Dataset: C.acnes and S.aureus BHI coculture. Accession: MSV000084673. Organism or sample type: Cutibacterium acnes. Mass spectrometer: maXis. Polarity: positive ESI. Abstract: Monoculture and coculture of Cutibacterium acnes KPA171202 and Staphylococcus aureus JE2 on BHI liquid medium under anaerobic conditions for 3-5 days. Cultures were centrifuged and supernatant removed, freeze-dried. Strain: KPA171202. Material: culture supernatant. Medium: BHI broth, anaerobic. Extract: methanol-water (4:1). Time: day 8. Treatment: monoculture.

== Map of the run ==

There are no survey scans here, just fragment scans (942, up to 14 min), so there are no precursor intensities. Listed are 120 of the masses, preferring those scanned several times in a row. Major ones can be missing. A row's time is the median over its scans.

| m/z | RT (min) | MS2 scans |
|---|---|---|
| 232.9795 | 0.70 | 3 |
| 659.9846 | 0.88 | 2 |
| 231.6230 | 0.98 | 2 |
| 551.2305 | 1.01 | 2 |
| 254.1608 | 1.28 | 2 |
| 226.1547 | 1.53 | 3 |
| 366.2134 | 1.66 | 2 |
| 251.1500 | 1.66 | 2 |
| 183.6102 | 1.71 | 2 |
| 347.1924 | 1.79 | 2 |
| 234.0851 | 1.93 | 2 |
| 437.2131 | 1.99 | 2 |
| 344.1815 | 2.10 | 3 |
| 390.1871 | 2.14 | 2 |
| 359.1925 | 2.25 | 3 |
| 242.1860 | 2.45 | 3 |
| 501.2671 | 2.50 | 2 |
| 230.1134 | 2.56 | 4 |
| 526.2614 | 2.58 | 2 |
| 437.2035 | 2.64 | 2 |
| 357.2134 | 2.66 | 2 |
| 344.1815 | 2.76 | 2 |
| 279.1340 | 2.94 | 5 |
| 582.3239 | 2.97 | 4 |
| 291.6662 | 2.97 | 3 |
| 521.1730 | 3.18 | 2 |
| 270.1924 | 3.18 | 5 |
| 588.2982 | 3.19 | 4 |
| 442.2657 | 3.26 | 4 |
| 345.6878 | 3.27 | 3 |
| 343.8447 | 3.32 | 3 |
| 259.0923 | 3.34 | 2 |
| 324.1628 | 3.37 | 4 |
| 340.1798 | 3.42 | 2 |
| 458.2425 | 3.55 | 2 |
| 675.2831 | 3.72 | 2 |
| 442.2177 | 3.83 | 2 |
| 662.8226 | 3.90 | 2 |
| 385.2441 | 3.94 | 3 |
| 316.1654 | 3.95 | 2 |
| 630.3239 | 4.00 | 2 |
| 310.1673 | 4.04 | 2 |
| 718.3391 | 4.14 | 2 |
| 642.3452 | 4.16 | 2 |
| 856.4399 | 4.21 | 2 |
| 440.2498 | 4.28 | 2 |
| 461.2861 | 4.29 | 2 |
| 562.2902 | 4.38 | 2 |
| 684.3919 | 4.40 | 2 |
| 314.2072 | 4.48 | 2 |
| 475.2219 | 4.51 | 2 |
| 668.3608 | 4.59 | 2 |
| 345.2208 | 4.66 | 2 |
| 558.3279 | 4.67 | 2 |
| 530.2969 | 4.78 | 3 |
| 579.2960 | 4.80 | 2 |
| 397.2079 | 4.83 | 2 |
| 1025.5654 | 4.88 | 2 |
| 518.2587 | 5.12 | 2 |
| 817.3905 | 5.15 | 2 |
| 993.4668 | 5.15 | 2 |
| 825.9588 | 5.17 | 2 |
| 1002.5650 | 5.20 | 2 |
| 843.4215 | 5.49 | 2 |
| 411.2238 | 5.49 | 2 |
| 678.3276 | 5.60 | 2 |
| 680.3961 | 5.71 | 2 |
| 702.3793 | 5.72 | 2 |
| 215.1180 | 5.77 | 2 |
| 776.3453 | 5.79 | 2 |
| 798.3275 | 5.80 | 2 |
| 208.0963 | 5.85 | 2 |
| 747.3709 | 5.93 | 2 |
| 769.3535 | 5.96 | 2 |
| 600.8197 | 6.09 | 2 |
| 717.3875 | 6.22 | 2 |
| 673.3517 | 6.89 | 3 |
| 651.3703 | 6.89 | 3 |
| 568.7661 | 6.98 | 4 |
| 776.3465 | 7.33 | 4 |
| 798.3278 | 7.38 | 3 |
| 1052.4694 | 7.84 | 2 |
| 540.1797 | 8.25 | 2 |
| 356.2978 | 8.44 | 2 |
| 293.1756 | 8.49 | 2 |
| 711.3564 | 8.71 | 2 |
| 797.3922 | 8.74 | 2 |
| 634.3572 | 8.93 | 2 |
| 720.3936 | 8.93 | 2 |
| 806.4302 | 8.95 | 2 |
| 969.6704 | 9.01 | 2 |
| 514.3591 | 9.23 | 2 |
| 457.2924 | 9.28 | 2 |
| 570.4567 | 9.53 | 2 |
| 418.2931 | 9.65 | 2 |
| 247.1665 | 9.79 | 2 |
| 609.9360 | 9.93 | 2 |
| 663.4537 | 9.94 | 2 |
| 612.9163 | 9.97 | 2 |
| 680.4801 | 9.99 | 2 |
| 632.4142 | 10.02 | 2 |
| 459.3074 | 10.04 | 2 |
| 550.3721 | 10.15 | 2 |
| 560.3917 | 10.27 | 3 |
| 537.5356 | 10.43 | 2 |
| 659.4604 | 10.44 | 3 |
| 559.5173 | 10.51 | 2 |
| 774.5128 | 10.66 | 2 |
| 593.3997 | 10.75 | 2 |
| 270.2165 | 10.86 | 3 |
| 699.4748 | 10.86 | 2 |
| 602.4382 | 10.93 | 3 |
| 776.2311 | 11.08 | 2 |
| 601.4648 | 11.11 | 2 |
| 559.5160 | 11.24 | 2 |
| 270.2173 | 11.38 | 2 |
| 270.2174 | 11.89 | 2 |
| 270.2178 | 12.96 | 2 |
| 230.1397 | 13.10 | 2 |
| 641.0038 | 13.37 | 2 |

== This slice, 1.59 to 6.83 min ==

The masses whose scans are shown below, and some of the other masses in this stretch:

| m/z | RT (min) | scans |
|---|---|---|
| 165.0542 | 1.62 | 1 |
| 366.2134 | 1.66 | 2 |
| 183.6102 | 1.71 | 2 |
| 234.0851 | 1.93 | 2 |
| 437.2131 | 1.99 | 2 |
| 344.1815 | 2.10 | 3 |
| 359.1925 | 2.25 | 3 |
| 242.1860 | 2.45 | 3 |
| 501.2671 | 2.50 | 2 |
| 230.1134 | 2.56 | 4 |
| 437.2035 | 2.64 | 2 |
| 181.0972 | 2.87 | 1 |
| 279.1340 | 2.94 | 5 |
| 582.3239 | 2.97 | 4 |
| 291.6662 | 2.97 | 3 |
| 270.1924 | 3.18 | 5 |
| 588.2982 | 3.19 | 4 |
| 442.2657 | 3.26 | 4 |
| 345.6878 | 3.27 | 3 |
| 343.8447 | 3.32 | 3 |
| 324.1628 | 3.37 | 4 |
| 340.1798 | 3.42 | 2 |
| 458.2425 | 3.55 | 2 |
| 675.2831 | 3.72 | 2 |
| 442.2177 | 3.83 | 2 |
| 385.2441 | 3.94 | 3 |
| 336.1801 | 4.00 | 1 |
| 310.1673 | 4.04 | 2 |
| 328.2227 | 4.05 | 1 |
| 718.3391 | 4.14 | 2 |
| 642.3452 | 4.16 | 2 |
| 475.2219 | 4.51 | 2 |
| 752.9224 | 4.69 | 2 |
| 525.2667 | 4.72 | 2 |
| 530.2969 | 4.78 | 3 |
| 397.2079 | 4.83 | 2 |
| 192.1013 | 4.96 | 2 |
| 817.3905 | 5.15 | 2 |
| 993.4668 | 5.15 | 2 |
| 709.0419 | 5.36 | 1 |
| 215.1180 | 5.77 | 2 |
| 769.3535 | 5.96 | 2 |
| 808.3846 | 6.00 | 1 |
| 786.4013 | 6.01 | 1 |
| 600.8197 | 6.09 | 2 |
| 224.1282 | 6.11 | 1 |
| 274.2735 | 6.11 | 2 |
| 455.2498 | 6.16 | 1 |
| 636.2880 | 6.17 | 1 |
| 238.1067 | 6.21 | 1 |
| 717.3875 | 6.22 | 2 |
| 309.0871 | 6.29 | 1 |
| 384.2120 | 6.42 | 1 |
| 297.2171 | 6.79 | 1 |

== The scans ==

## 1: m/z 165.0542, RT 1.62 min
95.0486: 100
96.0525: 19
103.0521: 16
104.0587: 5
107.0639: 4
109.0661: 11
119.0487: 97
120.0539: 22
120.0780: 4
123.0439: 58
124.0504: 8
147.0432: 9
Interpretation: Composition C9H9O3+; not identified further.
Fragment ions:
  95.0486 = C6H7O+ loss of C3H2O2
  119.0487 = C8H7O+ loss of CH2O2
  123.0439 = C7H7O2+ loss of C2H2O
  147.0432 = C9H7O2+ loss of H2O

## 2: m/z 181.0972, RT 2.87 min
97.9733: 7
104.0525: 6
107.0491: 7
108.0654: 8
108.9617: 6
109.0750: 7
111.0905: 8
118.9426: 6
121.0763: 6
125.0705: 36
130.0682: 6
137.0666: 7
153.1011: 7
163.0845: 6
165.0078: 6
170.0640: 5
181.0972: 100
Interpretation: Composition C9H13N2O2+; not identified further.
Fragment ions:
  107.0491 = C7H7O+ loss of C2H6N2O
  109.0750 = C6H9N2+ loss of C3H4O2
  111.0905 = C6H11N2+ loss of C3H2O2
  121.0763 = C7H9N2+ loss of C2H4O2
  125.0705 = C6H9N2O+ loss of C3H4O
  153.1011 = C8H13N2O+ loss of CO
  181.0972 = C9H13N2O2+ precursor

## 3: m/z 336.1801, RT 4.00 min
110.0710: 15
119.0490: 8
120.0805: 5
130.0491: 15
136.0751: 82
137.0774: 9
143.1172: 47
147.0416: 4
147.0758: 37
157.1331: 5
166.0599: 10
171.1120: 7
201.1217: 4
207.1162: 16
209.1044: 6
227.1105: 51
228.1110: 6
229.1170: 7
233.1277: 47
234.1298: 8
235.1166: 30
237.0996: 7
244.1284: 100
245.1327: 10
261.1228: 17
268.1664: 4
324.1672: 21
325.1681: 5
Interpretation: Ion C18H26NO5+, likely [M+H]+ of C18H25NO5; structure open.

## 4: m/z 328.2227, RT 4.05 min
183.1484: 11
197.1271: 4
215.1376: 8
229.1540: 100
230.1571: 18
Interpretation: Ion C16H30N3O4+, likely [M+H]+ of C16H29N3O4; structure open. Class: Carboxylic acids and derivatives.
Candidates for C16H29N3O4 [M+H]+, with the chance of each:
  Diprotin B, CC(C)CC(NC(=O)C1CCCN1C(=O)C(N)C(C)C)C(=O)O, p=50%
  CCC(C)C(NC(=O)C1CCCN1C(=O)C(N)C(C)C)C(=O)O, p=31%
  none of these, p=19%
Fragment ions:
  183.1484 = C10H19N2O+
  197.1271 = C10H17N2O2+
  215.1376 = C10H19N2O3+
  229.1540 = C11H21N2O3+ loss of C5H9NO

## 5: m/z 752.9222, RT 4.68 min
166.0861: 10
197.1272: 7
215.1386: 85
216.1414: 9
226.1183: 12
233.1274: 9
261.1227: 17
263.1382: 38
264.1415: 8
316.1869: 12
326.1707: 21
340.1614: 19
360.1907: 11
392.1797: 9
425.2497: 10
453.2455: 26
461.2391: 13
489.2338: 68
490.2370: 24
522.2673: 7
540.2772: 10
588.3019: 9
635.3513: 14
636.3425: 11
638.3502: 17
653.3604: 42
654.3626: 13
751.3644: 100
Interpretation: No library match. No confident formula. Small ions: 166.0861 C9H12NO2+.

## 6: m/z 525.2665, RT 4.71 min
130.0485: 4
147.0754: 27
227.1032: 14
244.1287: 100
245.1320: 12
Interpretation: Composition C23H37N6O8+; not identified further. Class: Polypeptides.
Fragment ions:
  130.0485 = C5H8NO3+
  147.0754 = C5H11N2O3+
  227.1032 = C11H11N6+
  244.1287 = C10H18N3O4+

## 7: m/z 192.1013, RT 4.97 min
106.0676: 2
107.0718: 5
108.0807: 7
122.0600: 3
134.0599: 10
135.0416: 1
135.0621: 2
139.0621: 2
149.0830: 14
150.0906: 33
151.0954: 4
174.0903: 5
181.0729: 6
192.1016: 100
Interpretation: Composition C11H14NO2+; not identified further.
Fragment ions:
  107.0718 = C7H9N+•
  108.0807 = C7H10N+ loss of C4H4O2
  122.0600 = C7H8NO+ loss of C4H6O
  134.0599 = C8H8NO+ loss of C3H6O
  149.0830 = C9H11NO+•
  150.0906 = C9H12NO+ loss of C2H2O
  174.0903 = C11H12NO+ loss of H2O
  192.1016 = C11H14NO2+ precursor

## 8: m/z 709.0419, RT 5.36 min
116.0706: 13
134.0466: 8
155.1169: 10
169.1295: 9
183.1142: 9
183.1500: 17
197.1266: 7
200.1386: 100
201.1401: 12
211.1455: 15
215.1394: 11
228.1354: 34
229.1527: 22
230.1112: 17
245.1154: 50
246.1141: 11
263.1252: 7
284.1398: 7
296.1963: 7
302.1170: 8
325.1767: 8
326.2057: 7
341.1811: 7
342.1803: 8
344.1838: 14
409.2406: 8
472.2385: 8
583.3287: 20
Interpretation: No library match. No confident formula. Small ions: 116.0706 C5H10NO2+.

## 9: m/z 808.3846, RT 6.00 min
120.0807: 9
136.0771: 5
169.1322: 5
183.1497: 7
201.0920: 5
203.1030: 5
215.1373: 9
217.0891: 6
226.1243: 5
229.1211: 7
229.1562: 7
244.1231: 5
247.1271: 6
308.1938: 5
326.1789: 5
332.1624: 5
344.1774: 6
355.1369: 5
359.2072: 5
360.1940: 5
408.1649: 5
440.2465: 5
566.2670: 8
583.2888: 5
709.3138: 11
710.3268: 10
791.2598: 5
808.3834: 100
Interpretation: Ion C38H55N7NaO11+, likely [M+Na]+ of C38H55N7O11; structure open. Another ion of the same compound would help confirm this.
Fragment ions:
  120.0807 = C8H10N+
  169.1322 = C9H17N2O+
  215.1373 = C10H19N2O3+
  217.0891 = C5H14N4NaO4+
  229.1211 = C15H17O2+
  244.1231 = C5H18N5O6+
  308.1938 = C14H27N3NaO3+
  808.3834 = C38H55N7NaO11+ precursor

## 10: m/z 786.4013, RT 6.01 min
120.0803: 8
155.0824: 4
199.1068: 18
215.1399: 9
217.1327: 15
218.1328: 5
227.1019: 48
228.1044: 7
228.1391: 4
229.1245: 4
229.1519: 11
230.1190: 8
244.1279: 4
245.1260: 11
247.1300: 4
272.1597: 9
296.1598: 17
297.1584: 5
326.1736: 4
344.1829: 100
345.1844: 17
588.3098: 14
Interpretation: Elutes with scan 9, and the two masses fit one molecule, C38H55N7O11, as [M+Na]+ there and [M+H]+ here. The ion is then C38H56N7O11+.
Fragment ions:
  120.0803 = C8H10N+
  199.1068 = C9H15N2O3+
  217.1327 = C13H17N2O+
  227.1019 = C10H15N2O4+
  244.1279 = C10H18N3O4+
  245.1260 = C12H15N5O+•
  247.1300 = C11H15N6O+
  297.1584 = C18H21N2O2+
  326.1736 = C20H24NO3+

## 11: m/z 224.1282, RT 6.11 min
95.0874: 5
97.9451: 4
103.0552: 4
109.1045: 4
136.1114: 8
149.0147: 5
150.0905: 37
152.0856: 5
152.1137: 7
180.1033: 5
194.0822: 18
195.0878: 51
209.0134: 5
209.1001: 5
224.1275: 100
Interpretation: Ion formula probably C12H18NO3+. This spectrum alone may not be enough to confirm it.
Fragment ions:
  136.1114 = C9H14N+ loss of C3H4O3
  150.0905 = C9H12NO+ loss of C3H6O2
  195.0878 = C10H13NO3+•
  224.1275 = C12H18NO3+ precursor

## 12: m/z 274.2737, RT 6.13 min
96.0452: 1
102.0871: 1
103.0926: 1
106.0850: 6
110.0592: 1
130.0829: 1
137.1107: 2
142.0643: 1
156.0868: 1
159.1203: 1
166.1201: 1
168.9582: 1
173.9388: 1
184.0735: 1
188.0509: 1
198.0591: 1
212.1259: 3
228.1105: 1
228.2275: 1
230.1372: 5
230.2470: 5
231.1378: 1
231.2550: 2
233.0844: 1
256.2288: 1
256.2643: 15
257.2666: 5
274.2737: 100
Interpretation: Ion formula probably C16H36NO2+.

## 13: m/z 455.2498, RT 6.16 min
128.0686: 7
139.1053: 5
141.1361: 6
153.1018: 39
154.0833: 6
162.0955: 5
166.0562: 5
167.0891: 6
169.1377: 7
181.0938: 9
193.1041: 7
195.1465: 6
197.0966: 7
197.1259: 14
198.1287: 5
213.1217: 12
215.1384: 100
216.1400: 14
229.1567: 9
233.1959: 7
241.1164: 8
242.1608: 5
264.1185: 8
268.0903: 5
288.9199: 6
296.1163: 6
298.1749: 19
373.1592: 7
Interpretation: Ion formula probably C21H35N4O7+.
Fragment ions:
  153.1018 = C8H13N2O+
  213.1217 = C10H17N2O3+
  215.1384 = C10H19N2O3+
  229.1567 = C16H21O+
  233.1959 = C10H25N4O2+
  241.1164 = C11H17N2O4+
  264.1185 = C9H18N3O6+
  298.1749 = C14H24N3O4+

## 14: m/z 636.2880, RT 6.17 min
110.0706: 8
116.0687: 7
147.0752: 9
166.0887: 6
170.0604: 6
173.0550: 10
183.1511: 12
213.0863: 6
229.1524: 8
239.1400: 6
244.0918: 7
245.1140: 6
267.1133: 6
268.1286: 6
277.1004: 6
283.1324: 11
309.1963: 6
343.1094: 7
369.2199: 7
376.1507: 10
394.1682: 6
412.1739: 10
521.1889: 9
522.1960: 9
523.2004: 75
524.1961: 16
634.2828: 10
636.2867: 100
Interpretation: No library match. No confident formula. Small ions: 173.0550 C6H9N2O4+, 147.0752 C5H11N2O3+, 110.0706 C5H8N3+.

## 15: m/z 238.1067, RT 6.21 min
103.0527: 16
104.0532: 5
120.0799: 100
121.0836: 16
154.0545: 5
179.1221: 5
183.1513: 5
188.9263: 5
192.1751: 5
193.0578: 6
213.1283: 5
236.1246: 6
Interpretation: [M+H]+ of C12H15NO4; best candidate, uncertain: N-lactoyl-phenylalanine, CC(O)C(=O)NC(Cc1ccccc1)C(=O)O. A better scan would help confirm this.
Candidates for C12H15NO4 [M+H]+, with the chance of each:
  N-lactoyl-phenylalanine, CC(O)C(=O)NC(Cc1ccccc1)C(=O)O, p=51%
  none of these, p=49%
Fragment ions:
  120.0799 = C8H10N+

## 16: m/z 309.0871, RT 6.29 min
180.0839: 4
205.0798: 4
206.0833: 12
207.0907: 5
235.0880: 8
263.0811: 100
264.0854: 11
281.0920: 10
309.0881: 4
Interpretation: [M+H]+ of C17H12N2O4; best candidate, uncertain: Flazin, O=C(O)c1cc2c([nH]c3ccccc32)c(-c2ccc(CO)o2)n1. A better scan would help confirm this.
Candidates for C17H12N2O4 [M+H]+, with the chance of each:
  Flazin, O=C(O)c1cc2c([nH]c3ccccc32)c(-c2ccc(CO)o2)n1, p=54%
  O=C1c2ncccc2-c2[nH]c(=O)c3cc(CO)c(CO)cc3c21, p=6%
  none of these, p=40%
Fragment ions:
  206.0833 = C14H10N2+•
  207.0907 = C14H11N2+
  263.0811 = C16H11N2O2+ loss of CH2O2
  281.0920 = C16H13N2O3+ loss of CO
  309.0881 = C17H13N2O4+ precursor

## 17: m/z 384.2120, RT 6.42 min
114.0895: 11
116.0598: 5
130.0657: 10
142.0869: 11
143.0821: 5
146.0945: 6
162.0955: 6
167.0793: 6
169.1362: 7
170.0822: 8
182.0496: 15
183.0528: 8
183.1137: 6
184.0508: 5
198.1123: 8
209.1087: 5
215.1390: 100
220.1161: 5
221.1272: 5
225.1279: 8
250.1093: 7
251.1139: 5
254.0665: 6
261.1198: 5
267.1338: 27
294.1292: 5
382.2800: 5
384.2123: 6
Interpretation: Ion formula probably C18H30N3O6+.
Fragment ions:
  198.1123 = C10H16NO3+
  215.1390 = C10H19N2O3+
  220.1161 = C9H18NO5+
  221.1272 = C12H17N2O2+
  267.1338 = C13H19N2O4+
  384.2123 = C18H30N3O6+ precursor

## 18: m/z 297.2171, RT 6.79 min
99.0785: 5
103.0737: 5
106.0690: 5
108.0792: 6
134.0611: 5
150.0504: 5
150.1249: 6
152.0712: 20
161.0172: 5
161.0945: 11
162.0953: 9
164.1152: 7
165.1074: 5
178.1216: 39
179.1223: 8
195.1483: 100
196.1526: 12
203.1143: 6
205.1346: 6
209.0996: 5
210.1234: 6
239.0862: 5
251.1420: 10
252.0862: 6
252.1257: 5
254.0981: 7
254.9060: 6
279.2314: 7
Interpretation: Ion C16H29N2O3+, likely [M+H]+ of C16H28N2O3; structure open.
Fragment ions:
  161.0945 = C11H13O+
  178.1216 = C11H16NO+
  195.1483 = C11H19N2O+

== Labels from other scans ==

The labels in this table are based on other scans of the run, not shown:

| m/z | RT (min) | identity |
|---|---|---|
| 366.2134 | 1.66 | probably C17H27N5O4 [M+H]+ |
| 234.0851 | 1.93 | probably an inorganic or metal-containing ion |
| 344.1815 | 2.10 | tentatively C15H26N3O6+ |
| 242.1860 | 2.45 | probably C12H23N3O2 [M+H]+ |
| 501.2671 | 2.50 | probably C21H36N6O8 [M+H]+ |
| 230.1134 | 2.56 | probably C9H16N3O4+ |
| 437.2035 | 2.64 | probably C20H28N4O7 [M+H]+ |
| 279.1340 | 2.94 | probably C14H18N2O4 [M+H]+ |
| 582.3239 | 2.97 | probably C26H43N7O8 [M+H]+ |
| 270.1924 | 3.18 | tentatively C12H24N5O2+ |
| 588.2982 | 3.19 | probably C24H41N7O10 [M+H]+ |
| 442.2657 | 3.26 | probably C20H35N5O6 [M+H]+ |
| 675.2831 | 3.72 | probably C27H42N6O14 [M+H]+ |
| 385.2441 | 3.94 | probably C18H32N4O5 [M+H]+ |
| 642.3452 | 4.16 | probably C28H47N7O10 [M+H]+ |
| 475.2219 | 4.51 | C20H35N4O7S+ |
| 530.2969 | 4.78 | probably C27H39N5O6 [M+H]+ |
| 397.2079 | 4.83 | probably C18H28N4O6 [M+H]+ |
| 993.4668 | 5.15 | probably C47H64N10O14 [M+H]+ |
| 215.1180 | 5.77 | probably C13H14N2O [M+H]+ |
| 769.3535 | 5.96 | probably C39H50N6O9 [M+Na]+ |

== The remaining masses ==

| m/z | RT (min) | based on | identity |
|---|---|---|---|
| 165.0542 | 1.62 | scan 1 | C9H9O3+ |
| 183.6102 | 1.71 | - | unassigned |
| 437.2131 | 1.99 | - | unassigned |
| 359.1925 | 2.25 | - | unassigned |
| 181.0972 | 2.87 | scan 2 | C9H13N2O2+ |
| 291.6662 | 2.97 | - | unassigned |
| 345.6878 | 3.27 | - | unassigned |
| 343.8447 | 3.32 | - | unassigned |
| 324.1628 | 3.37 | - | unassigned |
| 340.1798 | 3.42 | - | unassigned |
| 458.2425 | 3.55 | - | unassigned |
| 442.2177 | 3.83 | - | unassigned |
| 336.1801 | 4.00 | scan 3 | probably C18H25NO5 [M+H]+ |
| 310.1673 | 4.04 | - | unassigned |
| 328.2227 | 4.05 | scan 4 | probably C16H29N3O4 [M+H]+ |
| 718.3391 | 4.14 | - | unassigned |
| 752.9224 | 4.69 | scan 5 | unassigned |
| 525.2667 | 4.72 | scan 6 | C23H37N6O8+ |
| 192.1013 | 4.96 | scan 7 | C11H14NO2+ |
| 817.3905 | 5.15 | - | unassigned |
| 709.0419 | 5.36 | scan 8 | unassigned |
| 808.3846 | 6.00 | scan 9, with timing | probably [M+Na]+ of the molecule that gives 786.4013 (C38H55N7O11) |
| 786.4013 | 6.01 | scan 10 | probably C38H55N7O11 [M+H]+ |
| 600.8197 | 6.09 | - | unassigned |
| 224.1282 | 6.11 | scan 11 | tentatively C12H18NO3+ |
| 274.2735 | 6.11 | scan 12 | tentatively C16H36NO2+ |
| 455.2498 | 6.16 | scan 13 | tentatively C21H35N4O7+ |
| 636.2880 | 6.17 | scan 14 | unassigned |
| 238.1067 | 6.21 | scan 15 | tentatively N-lactoyl-phenylalanine, C12H15NO4 [M+H]+ |
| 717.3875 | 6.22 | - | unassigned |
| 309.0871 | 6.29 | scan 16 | tentatively Flazin, C17H12N2O4 [M+H]+ |
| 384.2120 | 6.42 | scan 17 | tentatively C18H30N3O6+ |
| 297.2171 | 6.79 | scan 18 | probably C16H28N2O3 [M+H]+ |

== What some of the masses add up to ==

- At 6.01 min, 2 masses probably come from one molecule, C38H55N7O11: 786.4013 [M+H]+ and 808.3846 [M+Na]+.